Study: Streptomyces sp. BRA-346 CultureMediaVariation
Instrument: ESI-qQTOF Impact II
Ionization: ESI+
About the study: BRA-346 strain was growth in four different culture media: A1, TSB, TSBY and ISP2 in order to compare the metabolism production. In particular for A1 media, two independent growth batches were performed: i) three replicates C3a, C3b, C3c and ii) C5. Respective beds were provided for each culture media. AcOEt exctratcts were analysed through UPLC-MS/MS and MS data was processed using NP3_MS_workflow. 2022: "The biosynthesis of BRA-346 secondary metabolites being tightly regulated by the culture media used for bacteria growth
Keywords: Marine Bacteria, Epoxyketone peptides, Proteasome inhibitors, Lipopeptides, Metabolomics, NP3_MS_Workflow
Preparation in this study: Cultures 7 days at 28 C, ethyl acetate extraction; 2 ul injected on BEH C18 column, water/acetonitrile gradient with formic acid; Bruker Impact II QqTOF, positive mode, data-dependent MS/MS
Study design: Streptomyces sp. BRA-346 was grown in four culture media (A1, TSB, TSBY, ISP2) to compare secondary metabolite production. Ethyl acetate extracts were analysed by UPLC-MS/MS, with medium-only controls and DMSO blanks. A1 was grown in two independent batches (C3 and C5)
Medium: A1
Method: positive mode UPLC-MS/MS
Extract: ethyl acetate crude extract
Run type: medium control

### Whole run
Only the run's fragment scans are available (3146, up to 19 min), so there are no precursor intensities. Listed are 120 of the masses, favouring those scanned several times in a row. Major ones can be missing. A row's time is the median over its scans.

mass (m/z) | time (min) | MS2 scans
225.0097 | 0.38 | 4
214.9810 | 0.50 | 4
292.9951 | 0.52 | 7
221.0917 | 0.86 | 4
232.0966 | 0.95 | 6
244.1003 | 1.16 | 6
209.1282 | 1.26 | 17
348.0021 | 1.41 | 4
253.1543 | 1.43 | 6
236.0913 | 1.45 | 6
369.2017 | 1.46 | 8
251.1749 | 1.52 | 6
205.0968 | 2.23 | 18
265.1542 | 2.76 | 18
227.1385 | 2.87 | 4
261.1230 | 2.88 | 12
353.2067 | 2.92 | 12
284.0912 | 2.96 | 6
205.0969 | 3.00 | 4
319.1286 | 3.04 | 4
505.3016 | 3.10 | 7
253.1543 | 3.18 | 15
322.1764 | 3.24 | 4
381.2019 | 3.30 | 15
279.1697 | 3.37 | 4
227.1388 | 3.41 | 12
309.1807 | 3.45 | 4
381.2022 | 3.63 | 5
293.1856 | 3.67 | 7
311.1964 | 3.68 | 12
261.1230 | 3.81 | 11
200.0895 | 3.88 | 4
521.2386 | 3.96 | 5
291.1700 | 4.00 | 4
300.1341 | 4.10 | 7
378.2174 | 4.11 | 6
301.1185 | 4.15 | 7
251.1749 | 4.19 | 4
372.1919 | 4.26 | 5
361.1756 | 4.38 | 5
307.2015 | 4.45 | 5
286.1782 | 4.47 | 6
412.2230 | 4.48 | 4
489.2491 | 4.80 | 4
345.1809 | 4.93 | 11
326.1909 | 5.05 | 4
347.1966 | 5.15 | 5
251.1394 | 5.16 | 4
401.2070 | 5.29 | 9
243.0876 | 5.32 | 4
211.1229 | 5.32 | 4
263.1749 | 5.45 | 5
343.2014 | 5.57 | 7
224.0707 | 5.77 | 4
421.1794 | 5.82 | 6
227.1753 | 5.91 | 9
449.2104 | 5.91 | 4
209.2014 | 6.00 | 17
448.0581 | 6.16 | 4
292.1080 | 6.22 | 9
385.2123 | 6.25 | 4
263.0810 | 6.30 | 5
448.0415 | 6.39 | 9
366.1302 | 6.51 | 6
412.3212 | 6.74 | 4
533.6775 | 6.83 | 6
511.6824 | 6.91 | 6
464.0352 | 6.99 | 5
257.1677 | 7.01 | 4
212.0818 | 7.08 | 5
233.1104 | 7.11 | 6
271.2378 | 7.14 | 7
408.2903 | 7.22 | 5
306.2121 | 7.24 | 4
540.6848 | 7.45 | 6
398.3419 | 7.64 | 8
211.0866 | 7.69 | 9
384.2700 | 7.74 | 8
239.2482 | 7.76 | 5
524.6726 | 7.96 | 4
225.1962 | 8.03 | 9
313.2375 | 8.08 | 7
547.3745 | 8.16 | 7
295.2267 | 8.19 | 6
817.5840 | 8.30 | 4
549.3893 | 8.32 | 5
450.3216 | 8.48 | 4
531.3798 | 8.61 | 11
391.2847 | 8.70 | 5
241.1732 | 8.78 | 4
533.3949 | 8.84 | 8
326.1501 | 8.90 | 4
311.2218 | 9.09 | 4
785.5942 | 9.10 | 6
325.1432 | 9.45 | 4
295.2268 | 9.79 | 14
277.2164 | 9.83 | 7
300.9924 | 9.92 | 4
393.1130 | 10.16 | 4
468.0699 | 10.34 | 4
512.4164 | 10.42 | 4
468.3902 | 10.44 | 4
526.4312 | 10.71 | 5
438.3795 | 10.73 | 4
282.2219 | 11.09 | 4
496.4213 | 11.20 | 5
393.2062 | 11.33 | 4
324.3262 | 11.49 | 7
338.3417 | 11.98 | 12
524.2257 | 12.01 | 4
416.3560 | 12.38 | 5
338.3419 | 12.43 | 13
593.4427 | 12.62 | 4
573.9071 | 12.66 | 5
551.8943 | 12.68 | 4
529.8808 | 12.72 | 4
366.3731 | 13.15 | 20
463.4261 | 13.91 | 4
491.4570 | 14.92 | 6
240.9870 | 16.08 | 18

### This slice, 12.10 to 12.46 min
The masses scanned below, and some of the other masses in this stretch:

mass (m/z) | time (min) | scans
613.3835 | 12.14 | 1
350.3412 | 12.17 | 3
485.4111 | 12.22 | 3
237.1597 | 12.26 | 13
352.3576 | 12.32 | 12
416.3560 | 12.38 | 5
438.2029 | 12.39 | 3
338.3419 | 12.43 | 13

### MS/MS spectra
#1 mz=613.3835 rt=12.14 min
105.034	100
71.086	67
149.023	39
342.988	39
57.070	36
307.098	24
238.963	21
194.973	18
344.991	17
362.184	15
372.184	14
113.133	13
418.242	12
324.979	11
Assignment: Low-mass fragments fit 113.133 C8H17+, 71.086 C5H11+, 57.070 C4H9+.

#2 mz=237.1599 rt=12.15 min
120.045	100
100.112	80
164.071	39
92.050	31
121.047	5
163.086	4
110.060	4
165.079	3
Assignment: [M+H]+, C13H20N2O2, CCN(CC)CCOC(=O)c1ccc(N)cc1, Procaine [level 2].
Peaks:
- 92.050 C6H6N+
- 100.112 C6H14N+
- 120.045 C7H6NO+ (piece *C(=O)c1ccc(N)cc1)
- 164.071 C9H10NO2+ (piece *CCOC(=O)c1ccc(N)cc1)

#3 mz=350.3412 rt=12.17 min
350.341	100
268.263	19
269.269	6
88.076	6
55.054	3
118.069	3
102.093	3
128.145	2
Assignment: C23H44NO+; most likely C23H43NO as [M+H]+. No structure assigned.
Peaks:
- 55.054 C4H7+
- 88.076 C4H10NO+
- 128.145 C8H18N+
- 268.263 C17H34NO+ (C6H10 lost)
- 350.341 C23H44NO+ precursor

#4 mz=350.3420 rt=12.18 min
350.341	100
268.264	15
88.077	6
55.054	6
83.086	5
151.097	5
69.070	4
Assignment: C23H44NO+; most likely C23H43NO as [M+H]+. No structure assigned.
Peaks:
- 55.054 C4H7+
- 69.070 C5H9+
- 83.086 C6H11+
- 88.077 C4H10NO+
- 268.264 C17H34NO+ (C6H10 lost)
- 350.341 C23H44NO+ precursor

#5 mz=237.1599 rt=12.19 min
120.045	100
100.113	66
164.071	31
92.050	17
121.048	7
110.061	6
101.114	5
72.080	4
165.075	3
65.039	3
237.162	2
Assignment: Neutral formula C13H20N2O2 ([M+H]+); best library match Procaine, SMILES CCN(CC)CCOC(=O)c1ccc(N)cc1. Belongs to Benzenoids / Benzene and substituted derivatives.
Peaks:
- 72.080 C4H10N+ (piece *N(CC)CC)
- 92.050 C6H6N+
- 100.113 C6H14N+
- 120.045 C7H6NO+ (piece *C(=O)c1ccc(N)cc1)
- 164.071 C9H10NO2+ (piece *CCOC(=O)c1ccc(N)cc1)
- 237.162 C13H21N2O2+ precursor

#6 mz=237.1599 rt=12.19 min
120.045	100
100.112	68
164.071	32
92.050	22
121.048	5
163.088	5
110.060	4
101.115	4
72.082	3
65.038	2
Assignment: C13H20N2O2, seen as [M+H]+. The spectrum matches Procaine, CCN(CC)CCOC(=O)c1ccc(N)cc1 (MSI level 2).
Peaks:
- 92.050 C6H6N+
- 100.112 C6H14N+
- 120.045 C7H6NO+ (piece *C(=O)c1ccc(N)cc1)
- 164.071 C9H10NO2+ (piece *CCOC(=O)c1ccc(N)cc1)

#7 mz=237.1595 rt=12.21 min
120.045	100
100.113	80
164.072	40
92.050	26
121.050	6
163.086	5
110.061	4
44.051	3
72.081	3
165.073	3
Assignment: Procaine, C13H20N2O2, [M+H]+, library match (level 2). SMILES C(=O)(OCCN(CC)CC)c1ccc(N)cc1. (Benzenoids / Benzene and substituted derivatives).
Peaks:
- 72.081 C4H10N+ (piece *N(CC)CC)
- 92.050 C6H6N+
- 100.113 C6H14N+
- 120.045 C7H6NO+ (piece *C(=O)c1ccc(N)cc1)
- 164.072 C9H10NO2+ (piece *CCOC(=O)c1ccc(N)cc1)

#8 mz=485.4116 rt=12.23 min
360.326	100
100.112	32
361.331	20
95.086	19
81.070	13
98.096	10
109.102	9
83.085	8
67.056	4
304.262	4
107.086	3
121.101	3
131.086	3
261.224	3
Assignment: Low-mass fragments fit 109.102 C8H13+, 100.112 C6H14N+, 98.096 C6H12N+, 95.086 C7H11+, 83.085 C6H11+, 81.070 C6H9+. Candidate ion formulas, none certain: C31H53N2O2+, score 0.25.

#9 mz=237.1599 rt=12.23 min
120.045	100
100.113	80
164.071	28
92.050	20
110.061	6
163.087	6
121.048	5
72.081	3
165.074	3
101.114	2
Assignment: Putatively Procaine (C13H20N2O2, [M+H]+): CCN(CC)CCOC(=O)c1ccc(N)cc1. (Benzenoids > Benzene and substituted derivatives).
Peaks:
- 72.081 C4H10N+ (piece *N(CC)CC)
- 92.050 C6H6N+
- 100.113 C6H14N+
- 120.045 C7H6NO+ (piece *C(=O)c1ccc(N)cc1)
- 164.071 C9H10NO2+ (piece *CCOC(=O)c1ccc(N)cc1)

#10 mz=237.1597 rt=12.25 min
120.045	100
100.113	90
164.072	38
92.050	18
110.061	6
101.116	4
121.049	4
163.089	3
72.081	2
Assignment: Putatively Procaine (C13H20N2O2, [M+H]+): C(=O)(OCCN(CC)CC)c1ccc(N)cc1. Belongs to Benzene and substituted derivatives.
Peaks:
- 72.081 C4H10N+ (piece *N(CC)CC)
- 92.050 C6H6N+
- 100.113 C6H14N+
- 120.045 C7H6NO+ (piece *C(=O)c1ccc(N)cc1)
- 164.072 C9H10NO2+ (piece *CCOC(=O)c1ccc(N)cc1)

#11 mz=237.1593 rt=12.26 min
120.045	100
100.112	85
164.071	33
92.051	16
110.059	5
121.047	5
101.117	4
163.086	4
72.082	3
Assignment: [M+H]+ of Procaine (C13H20N2O2); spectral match. CCN(CC)CCOC(=O)c1ccc(N)cc1.
Peaks:
- 92.051 C6H6N+
- 100.112 C6H14N+
- 120.045 C7H6NO+ (piece *C(=O)c1ccc(N)cc1)
- 164.071 C9H10NO2+ (piece *CCOC(=O)c1ccc(N)cc1)

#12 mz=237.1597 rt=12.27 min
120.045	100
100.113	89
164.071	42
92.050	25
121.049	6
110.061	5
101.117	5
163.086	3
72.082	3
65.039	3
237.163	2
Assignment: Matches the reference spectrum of Procaine. Formula C13H20N2O2, ion [M+H]+, structure c1(C(=O)OCCN(CC)CC)ccc(N)cc1.
Peaks:
- 72.082 C4H10N+ (piece *N(CC)CC)
- 92.050 C6H6N+
- 100.113 C6H14N+
- 120.045 C7H6NO+ (piece *C(=O)c1ccc(N)cc1)
- 164.071 C9H10NO2+ (piece *CCOC(=O)c1ccc(N)cc1)
- 237.163 C13H21N2O2+ precursor

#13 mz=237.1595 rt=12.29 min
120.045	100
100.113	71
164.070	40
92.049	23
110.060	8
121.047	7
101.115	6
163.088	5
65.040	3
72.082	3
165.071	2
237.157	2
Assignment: [M+H]+, C13H20N2O2, C(C)N(CC)CCOC(=O)c1ccc(N)cc1, Procaine [level 2].
Peaks:
- 72.082 C4H10N+ (piece *N(CC)CC)
- 92.049 C6H6N+
- 100.113 C6H14N+
- 120.045 C7H6NO+ (piece *C(=O)c1ccc(N)cc1)
- 164.070 C9H10NO2+ (piece *CCOC(=O)c1ccc(N)cc1)

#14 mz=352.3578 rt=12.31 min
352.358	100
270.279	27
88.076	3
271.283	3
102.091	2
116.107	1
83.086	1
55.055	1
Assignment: Tentatively N-cyclohexylheptadecanamide, CCCCCCCCCCCCCCCCC(=O)NC1CCCCC1 or a related isomer (C23H45NO, [M+H]+).
Peaks:
- 88.076 C4H10NO+
- 102.091 C5H12NO+
- 270.279 C17H36NO+ (C6H10 lost)
- 352.358 C23H46NO+ precursor

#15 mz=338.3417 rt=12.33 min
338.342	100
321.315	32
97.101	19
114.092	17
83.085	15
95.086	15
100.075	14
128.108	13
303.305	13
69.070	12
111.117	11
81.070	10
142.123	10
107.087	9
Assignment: [M+H]+ of FA 22:1 amide, C22H43NO; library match, given at the level the spectrum supports. Compound class: fatty acid amide.
Peaks:
- 69.070 C5H9+
- 81.070 C6H9+
- 83.085 C6H11+
- 95.086 C7H11+
- 97.101 C7H13+
- 107.087 C8H11+
- 111.117 C8H15+
- 114.092 C6H12NO+
- 128.108 C7H14NO+
- 142.123 C8H16NO+
- 303.305 C22H39+ (H2O + NH3 lost)
- 321.315 C22H41O+ (NH3 lost)
- 338.342 C22H44NO+ precursor

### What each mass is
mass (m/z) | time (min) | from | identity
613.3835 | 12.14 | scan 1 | unlabelled
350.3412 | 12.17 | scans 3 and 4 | probably C23H43NO [M+H]+
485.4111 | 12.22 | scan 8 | unlabelled
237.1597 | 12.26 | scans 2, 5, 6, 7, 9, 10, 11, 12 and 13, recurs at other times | putatively Procaine, C13H20N2O2 [M+H]+ (perhaps background, or a peak's tail)
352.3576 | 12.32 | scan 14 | tentatively N-cyclohexylheptadecanamide or an isomer, C23H45NO [M+H]+
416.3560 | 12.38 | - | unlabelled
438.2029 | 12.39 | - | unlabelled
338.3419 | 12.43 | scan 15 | putatively FA 22:1 amide, C22H43NO [M+H]+, usually a lab contaminant